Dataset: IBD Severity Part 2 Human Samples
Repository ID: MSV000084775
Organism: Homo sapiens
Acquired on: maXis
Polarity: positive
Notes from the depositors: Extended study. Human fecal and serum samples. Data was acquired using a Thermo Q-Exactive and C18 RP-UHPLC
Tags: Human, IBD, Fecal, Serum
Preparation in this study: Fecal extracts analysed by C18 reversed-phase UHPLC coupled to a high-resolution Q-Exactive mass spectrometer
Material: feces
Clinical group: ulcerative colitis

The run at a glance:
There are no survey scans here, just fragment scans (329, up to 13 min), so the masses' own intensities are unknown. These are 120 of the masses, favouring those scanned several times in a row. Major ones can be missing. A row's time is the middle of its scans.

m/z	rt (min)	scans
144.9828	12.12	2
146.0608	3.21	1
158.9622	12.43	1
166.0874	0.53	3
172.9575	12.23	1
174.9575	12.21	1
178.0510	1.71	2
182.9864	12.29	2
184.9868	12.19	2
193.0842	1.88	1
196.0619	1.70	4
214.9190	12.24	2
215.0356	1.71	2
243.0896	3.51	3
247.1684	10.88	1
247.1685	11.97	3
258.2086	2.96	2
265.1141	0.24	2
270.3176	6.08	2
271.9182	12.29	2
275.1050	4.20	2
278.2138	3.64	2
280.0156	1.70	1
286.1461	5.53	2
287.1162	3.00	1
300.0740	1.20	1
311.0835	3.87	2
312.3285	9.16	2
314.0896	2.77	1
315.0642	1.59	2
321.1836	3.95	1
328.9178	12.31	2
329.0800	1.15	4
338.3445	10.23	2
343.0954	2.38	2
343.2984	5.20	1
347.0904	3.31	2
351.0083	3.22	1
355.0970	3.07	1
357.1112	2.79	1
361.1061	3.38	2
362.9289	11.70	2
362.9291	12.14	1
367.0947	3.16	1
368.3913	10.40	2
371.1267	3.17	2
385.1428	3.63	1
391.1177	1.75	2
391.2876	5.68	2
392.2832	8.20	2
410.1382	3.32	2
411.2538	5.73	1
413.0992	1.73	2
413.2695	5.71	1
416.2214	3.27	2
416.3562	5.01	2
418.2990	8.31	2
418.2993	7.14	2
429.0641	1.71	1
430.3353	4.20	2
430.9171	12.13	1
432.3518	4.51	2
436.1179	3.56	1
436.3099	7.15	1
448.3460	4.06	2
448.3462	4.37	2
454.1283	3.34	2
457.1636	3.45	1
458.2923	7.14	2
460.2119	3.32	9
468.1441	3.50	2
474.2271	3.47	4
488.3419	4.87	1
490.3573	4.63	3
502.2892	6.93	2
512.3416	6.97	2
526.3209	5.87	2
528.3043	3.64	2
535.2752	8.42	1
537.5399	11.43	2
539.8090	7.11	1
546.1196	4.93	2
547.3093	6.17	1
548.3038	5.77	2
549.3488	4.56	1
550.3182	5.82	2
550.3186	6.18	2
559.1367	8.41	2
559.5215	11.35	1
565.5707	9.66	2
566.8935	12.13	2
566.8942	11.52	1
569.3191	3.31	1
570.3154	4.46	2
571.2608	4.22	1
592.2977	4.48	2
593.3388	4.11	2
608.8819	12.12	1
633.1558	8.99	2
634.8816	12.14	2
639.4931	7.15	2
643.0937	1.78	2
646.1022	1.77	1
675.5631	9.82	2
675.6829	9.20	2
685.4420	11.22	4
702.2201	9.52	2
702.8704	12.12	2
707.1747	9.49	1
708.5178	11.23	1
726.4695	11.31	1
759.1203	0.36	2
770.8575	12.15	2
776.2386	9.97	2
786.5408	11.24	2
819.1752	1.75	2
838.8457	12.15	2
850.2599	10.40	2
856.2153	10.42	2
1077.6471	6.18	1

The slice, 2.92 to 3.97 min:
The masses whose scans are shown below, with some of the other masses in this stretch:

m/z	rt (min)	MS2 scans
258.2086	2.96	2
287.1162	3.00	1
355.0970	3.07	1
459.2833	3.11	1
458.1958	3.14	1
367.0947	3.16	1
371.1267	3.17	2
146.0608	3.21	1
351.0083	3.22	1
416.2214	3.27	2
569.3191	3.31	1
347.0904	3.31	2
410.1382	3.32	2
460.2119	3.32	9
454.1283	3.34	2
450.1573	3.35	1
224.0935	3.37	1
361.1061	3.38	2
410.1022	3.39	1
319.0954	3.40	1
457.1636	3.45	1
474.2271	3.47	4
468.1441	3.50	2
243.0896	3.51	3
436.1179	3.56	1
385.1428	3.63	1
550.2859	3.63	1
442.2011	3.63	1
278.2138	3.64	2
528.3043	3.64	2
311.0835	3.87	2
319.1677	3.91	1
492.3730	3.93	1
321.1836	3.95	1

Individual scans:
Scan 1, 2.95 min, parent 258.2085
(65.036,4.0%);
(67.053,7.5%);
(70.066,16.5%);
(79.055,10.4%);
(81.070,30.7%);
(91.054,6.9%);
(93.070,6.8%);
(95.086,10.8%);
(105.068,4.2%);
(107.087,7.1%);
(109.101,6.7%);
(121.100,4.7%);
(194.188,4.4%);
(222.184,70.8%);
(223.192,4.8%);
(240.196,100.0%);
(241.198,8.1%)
Ion C14H28NO3+, likely [M+H]+ of C14H27NO3; structure open.
Structure candidates for C14H27NO3 [M+H]+, most likely first:
  20% CC1NC(CCCCCCCC(=O)O)CCC1O
  80% other
Peak formulas, by exact mass:
  67.053 C5H7+
  70.066 C4H8N+
  79.055 C6H7+
  81.070 C6H9+
  91.054 C7H7+
  93.070 C7H9+
  109.101 C8H13+
  121.100 C9H13+
  222.184 C14H24NO+ (loss of 2 H2O)
  240.196 C14H26NO2+ (loss of H2O)

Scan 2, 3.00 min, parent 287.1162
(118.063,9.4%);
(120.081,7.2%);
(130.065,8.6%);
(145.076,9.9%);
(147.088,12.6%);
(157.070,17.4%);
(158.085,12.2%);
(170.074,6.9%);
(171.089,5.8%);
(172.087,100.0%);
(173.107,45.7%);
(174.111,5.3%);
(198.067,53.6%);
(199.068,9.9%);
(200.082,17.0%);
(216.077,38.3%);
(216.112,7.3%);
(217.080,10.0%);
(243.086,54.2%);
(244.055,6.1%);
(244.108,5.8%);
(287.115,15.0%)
[M+H]+ of C14H14N4O3, probably 10-(2-hydroxyethyl)-7,8-dimethylbenzo[g]pteridine-2,4-dione, Cc1cc2nc3c(=O)[nH]c(=O)nc-3n(CCO)c2cc1C. Class: Pteridines and derivatives.
Structure candidates for C14H14N4O3 [M+H]+, most likely first:
  76% 10-(2-hydroxyethyl)-7,8-dimethylbenzo[g]pteridine-2,4-dione, Cc1cc2nc3c(=O)[nH]c(=O)nc-3n(CCO)c2cc1C
  24% other
Peak formulas, by exact mass:
  120.081 C8H10N+
  130.065 C9H8N+
  145.076 C9H9N2+
  157.070 C5H9N4O2+
  172.087 C10H10N3+
  173.107 C11H13N2+
  200.082 C11H10N3O+ (loss of C3H5NO2)
  216.112 C12H14N3O+ (loss of C2HNO2)
  243.086 C12H11N4O2+ (loss of C2H4O)
  244.108 C13H14N3O2+ (loss of HNCO)
  287.115 precursor

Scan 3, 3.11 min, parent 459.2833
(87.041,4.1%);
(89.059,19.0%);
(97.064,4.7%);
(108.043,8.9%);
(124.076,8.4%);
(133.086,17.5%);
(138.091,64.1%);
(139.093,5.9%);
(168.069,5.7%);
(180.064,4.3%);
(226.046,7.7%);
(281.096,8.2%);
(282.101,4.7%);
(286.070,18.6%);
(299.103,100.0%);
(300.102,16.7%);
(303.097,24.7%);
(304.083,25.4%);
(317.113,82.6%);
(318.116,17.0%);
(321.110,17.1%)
Ion formula C20H43O11+; adduct and structure open. This scan alone may not settle the call. Some main peaks are unassigned, so the spectrum may be mixed.

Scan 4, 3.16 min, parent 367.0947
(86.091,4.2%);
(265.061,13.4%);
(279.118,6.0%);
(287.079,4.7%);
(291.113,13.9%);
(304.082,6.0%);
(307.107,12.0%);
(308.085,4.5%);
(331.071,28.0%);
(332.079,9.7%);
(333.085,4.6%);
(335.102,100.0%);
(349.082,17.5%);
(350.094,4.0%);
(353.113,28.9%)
Ranked ion formulas (unconfirmed): C19H15N2O6+, score 0.66. The first would be C19H14N2O6 as [M+H]+. Assuming C19H15N2O6+: fragments: 349.082 C19H13N2O5+, 331.071 C19H11N2O4+, 287.079 C18H11N2O2+, 265.061 C15H9N2O3+. Neutral losses: 2 H2O to 331.071.

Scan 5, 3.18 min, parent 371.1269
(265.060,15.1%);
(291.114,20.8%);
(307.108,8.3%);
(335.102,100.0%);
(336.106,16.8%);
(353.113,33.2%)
Ion formula C19H19N2O6+; adduct and structure open.
Peak formulas, by exact mass:
  265.060 C15H9N2O3+
  307.108 C18H15N2O3+ (loss of CH2O2 + H2O)
  335.102 C19H15N2O4+ (loss of 2 H2O)
  353.113 C19H17N2O5+ (loss of H2O)

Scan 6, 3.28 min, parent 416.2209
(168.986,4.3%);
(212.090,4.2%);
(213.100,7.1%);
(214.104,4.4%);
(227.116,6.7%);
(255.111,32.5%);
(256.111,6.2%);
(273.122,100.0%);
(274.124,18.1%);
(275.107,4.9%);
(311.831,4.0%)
Ion formula probably C22H30N3O5+.
Peak formulas, by exact mass:
  255.111 C15H15N2O2+
  273.122 C15H17N2O3+
  275.107 C19H15O2+

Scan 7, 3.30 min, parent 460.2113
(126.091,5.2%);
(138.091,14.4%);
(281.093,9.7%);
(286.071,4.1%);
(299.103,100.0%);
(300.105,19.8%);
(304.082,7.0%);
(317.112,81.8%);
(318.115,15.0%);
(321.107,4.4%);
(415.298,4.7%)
Ion formula probably C23H30N3O7+.
Peak formulas, by exact mass:
  126.091 C7H12NO+
  138.091 C8H12NO+
  286.071 C15H12NO5+
  299.103 C16H15N2O4+
  304.082 C15H14NO6+
  317.112 C16H17N2O5+
  321.107 C15H17N2O6+

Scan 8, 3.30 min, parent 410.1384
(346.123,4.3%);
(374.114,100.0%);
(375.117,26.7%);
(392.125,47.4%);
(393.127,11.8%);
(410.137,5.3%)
Ranked ion formulas (unconfirmed): C18H21FN3O7+, score 0.24; C24H19F3NO2+, score 0.09. Neutral losses: 2 H2O to 374.114.

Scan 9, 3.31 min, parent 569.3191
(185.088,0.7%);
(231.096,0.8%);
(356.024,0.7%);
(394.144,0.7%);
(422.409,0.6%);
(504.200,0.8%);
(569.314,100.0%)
Ion formula probably C24H50NaO13+. This ion alone may not settle the call.

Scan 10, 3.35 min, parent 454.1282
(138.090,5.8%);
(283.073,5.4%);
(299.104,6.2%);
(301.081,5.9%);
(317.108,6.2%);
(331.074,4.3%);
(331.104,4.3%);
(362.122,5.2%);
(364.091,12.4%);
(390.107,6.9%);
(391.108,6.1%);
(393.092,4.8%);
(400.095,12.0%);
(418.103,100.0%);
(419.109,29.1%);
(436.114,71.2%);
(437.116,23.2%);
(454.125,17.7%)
Ranked ion formulas (unconfirmed): C20H22F2N3O5S+, score 0.21; C20H25FN3O4S2+, score 0.16. Neutral losses: H2O to 436.114, 2 H2O to 418.103.

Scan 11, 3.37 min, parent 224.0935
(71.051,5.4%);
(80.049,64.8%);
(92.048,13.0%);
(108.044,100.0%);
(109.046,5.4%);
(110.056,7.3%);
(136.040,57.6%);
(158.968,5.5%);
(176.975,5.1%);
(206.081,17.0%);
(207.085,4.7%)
Ion C11H14NO4+, likely [M+H]+ of C11H13NO4; structure open. The call may need more than this one scan.
Structure candidates for C11H13NO4 [M+H]+, most likely first:
  35% 5-(butanoylamino)-2-hydroxybenzoic acid, CCCC(=O)Nc1ccc(O)c(C(=O)O)c1
  4% 2-hydroxy-5-(2-methylpropanoylamino)benzoic acid, CC(C)C(=O)Nc1ccc(O)c(C(=O)O)c1
  61% other
Peak formulas, by exact mass:
  80.049 C5H6N+
  108.044 C6H6NO+
  206.081 C11H12NO3+ (loss of H2O)

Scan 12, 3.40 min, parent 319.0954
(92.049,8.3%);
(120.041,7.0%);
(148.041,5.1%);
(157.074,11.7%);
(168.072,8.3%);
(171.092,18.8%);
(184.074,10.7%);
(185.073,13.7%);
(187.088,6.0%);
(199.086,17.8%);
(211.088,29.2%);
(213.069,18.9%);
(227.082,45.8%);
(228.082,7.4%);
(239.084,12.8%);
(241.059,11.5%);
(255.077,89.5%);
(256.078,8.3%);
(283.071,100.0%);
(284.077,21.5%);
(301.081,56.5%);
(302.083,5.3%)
Ion formula probably C15H15N2O6+. This scan alone may not settle the call.
Peak formulas, by exact mass:
  92.049 C6H6N+
  157.074 C10H9N2+
  199.086 C12H11N2O+
  255.077 C14H11N2O3+ (loss of CH2O2 + H2O)
  283.071 C15H11N2O4+ (loss of 2 H2O)
  301.081 C15H13N2O5+ (loss of H2O)

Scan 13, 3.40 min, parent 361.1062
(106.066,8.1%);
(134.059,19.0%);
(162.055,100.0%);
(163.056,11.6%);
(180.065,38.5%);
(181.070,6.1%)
Ion C17H17N2O7+, likely [M+H]+ of C17H16N2O7; structure open.
Peak formulas, by exact mass:
  106.066 C7H8N+
  134.059 C8H8NO+
  162.055 C9H8NO2+
  180.065 C9H10NO3+

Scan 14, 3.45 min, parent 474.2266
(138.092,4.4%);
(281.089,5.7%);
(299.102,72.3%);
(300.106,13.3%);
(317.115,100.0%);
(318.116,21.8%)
Ion formula C24H32N3O7+; adduct and structure open.
Peak formulas, by exact mass:
  138.092 C8H12NO+
  299.102 C16H15N2O4+
  317.115 C21H17O3+

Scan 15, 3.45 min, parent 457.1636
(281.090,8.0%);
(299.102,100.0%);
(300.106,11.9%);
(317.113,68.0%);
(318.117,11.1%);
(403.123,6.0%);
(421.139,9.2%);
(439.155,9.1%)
Ion formula probably C23H25N2O8+.
Peak formulas, by exact mass:
  281.090 C16H13N2O3+
  299.102 C16H15N2O4+
  317.113 C16H17N2O5+
  421.139 C23H21N2O6+ (loss of 2 H2O)

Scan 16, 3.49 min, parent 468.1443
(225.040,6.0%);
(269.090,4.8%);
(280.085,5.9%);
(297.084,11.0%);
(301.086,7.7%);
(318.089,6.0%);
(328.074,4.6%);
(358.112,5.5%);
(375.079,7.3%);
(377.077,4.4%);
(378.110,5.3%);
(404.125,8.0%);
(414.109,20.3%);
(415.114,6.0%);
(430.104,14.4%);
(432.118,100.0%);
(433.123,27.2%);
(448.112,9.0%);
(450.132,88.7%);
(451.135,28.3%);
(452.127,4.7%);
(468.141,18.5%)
Neutral losses: 2 H2O to 432.118, 3 H2O to 414.109.

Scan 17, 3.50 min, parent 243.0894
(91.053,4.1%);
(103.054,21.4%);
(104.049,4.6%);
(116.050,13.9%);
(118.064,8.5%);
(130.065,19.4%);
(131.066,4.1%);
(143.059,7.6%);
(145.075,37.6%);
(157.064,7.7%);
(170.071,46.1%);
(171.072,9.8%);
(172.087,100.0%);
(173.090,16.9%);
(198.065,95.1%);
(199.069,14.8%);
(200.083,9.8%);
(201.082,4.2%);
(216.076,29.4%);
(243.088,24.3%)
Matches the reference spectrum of lumichrome. Formula C12H10N4O2, ion [M+H]+, structure Cc1cc2nc3[nH]c(=O)[nH]c(=O)c3nc2cc1C. Isomers are not excluded. Belongs to Organoheterocyclic compounds / Pteridines and derivatives.
Peak formulas, by exact mass:
  91.053 C7H7+
  103.054 C8H7+
  118.064 C8H8N+
  130.065 C9H8N+
  145.075 C9H9N2+ (loss of C3H2N2O2)
  170.071 C10H8N3+ (loss of C2H3NO2)
  172.087 C10H10N3+ (loss of C2HNO2)
  198.065 C11H8N3O+ (loss of CH3NO)
  216.076 C11H10N3O2+ (loss of HCN)
  243.088 precursor

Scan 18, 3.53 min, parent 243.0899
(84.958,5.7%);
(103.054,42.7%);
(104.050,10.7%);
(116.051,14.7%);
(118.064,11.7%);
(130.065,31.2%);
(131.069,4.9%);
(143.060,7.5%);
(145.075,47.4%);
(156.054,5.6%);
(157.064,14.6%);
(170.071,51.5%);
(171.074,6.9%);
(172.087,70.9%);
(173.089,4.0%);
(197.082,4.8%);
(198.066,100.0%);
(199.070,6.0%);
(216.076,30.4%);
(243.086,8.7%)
[M+H]+, C12H10N4O2, Cc1cc2nc3[nH]c(=O)[nH]c(=O)c3nc2cc1C, lumichrome [level 2]. (Pteridines and derivatives).
Peak formulas, by exact mass:
  103.054 C8H7+
  118.064 C8H8N+
  130.065 C9H8N+
  143.060 C9H7N2+
  145.075 C9H9N2+ (loss of C3H2N2O2)
  170.071 C10H8N3+ (loss of C2H3NO2)
  172.087 C10H10N3+ (loss of C2HNO2)
  197.082 C11H9N4+ (loss of CH2O2)
  198.066 C11H8N3O+ (loss of CH3NO)
  216.076 C11H10N3O2+ (loss of HCN)
  243.086 precursor

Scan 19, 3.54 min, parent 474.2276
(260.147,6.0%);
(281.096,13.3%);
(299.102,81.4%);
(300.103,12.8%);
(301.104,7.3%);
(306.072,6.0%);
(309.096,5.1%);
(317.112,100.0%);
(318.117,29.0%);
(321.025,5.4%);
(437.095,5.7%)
Ion formula C24H32N3O7+; adduct and structure open.
Peak formulas, by exact mass:
  260.147 C12H22NO5+
  281.096 C21H13O+
  299.102 C16H15N2O4+
  309.096 C15H17O7+
  317.112 C16H17N2O5+

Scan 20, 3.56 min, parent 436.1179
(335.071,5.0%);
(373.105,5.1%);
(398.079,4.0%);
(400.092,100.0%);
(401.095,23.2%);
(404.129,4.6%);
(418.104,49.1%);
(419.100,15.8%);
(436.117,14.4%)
Ranked ion formulas (unconfirmed): C19H19FN3O8+, score 0.21. Neutral losses: 2 H2O to 400.092.

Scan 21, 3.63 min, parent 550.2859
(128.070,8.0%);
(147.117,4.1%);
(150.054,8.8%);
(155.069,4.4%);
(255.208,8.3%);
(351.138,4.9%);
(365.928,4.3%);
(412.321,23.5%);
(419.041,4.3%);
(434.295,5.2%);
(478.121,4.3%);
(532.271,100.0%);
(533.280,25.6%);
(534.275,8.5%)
Ion formula C27H45NNaO7S+; adduct and structure open. This ion alone may not settle the call.

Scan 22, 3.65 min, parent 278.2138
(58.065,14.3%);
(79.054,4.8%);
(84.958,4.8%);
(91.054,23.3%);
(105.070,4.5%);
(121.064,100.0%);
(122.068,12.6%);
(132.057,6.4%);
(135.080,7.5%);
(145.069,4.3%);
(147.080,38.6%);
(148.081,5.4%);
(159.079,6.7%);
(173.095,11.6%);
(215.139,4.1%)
Formula C17H27NO2, ion [M+H]+. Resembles Venlafaxine (COc1ccc(C(CN(C)C)C2(O)CCCCC2)cc1) but not peak for peak; possibly an isomer. Class: Benzenoids / Phenol ethers.
Peak formulas, by exact mass:
  121.064 C8H9O+
  135.080 C9H11O+
  147.080 C10H11O+

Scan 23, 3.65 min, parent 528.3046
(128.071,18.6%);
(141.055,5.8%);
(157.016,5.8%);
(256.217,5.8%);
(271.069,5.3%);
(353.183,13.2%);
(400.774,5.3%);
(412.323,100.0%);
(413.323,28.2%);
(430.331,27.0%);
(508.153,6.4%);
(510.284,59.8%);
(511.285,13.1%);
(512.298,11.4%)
Ion C27H46NO7S+, likely [M+H]+ of C27H45NO7S; structure open. Class: Steroids and steroid derivatives.
Peak formulas, by exact mass:
  157.016 C3H9O5S+
  353.183 C18H27NO6+•
  412.323 C24H46NO2S+
  413.323 C24H45O5+
  430.331 C27H44NO3+ (loss of H2O4S)
  510.284 C27H44NO6S+ (loss of H2O)

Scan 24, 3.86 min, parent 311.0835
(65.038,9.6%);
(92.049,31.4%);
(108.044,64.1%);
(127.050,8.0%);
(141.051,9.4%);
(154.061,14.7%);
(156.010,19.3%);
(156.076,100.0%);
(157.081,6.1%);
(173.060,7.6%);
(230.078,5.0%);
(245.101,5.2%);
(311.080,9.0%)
C12H14N4O4S, seen as [M+H]+. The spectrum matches Sulfadimethoxine, COc1cc(NS(=O)(=O)c2ccc(N)cc2)nc(OC)n1 (MSI level 2). Could also be Sulfadoxine (COc1ncnc(NS(=O)(=O)c2ccc(N)cc2)c1OC). (Benzenoids / Benzene and substituted derivatives).
Peak formulas, by exact mass:
  65.038 C5H5+
  92.049 C6H6N+
  108.044 C6H6NO+
  127.050 C5H7N2O2+
  154.061 C6H8N3O2+
  156.010 C4H4N4OS+•
  156.076 C6H10N3O2+
  311.080 precursor

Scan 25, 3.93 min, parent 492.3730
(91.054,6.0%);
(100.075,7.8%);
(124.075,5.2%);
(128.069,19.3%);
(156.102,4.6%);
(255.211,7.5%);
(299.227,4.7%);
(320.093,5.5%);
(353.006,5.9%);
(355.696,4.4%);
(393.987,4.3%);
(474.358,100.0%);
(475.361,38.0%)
Ion C29H50NO5+, likely [M+H]+ of C29H49NO5; structure open. Class: Steroids and steroid derivatives.
Peak formulas, by exact mass:
  91.054 C7H7+
  100.075 C5H10NO+
  124.075 C7H10NO+
  128.069 C6H10NO2+
  156.102 C8H14NO2+
  474.358 C29H48NO4+ (loss of H2O)

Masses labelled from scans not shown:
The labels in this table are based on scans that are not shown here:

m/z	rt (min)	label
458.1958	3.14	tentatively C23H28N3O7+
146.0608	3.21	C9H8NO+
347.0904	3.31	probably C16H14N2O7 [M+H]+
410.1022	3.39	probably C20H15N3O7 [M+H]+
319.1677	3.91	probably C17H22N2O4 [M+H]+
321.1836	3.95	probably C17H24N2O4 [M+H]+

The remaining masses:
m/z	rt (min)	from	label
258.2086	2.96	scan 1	probably C14H27NO3 [M+H]+
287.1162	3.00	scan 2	likely 10-(2-hydroxyethyl)-7,8-dimethylbenzo[g]pteridine-2,4-dione, C14H14N4O3 [M+H]+
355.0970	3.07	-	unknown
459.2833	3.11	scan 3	probably C20H43O11+ (the spectrum may be mixed)
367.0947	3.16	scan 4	unknown
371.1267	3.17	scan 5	C19H19N2O6+
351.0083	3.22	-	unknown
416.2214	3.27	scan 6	tentatively C22H30N3O5+
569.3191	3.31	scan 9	tentatively C24H50NaO13+
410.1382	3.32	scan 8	unknown
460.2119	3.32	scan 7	tentatively C23H30N3O7+
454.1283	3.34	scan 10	unknown
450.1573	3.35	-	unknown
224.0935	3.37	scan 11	probably C11H13NO4 [M+H]+
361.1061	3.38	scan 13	probably C17H16N2O7 [M+H]+
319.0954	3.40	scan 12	tentatively C15H15N2O6+
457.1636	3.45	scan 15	tentatively C23H25N2O8+
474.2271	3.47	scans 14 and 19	C24H32N3O7+
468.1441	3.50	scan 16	unknown
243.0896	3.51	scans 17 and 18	putatively lumichrome, C12H10N4O2 [M+H]+
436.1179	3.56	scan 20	unknown
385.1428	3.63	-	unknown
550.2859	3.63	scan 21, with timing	probably [M+Na]+ of the molecule that gives 528.3043 (C27H45NO7S)
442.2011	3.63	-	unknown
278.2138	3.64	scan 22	tentatively Venlafaxine or an isomer, C17H27NO2 [M+H]+
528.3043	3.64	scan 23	probably C27H45NO7S [M+H]+
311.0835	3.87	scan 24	putatively Sulfadimethoxine or an isomer, C12H14N4O4S [M+H]+, often an added standard
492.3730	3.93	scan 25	probably C29H49NO5 [M+H]+

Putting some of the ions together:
- At 3.64 min, 2 masses probably come from one molecule, C27H45NO7S: 528.3043 [M+H]+ and 550.2859 [M+Na]+.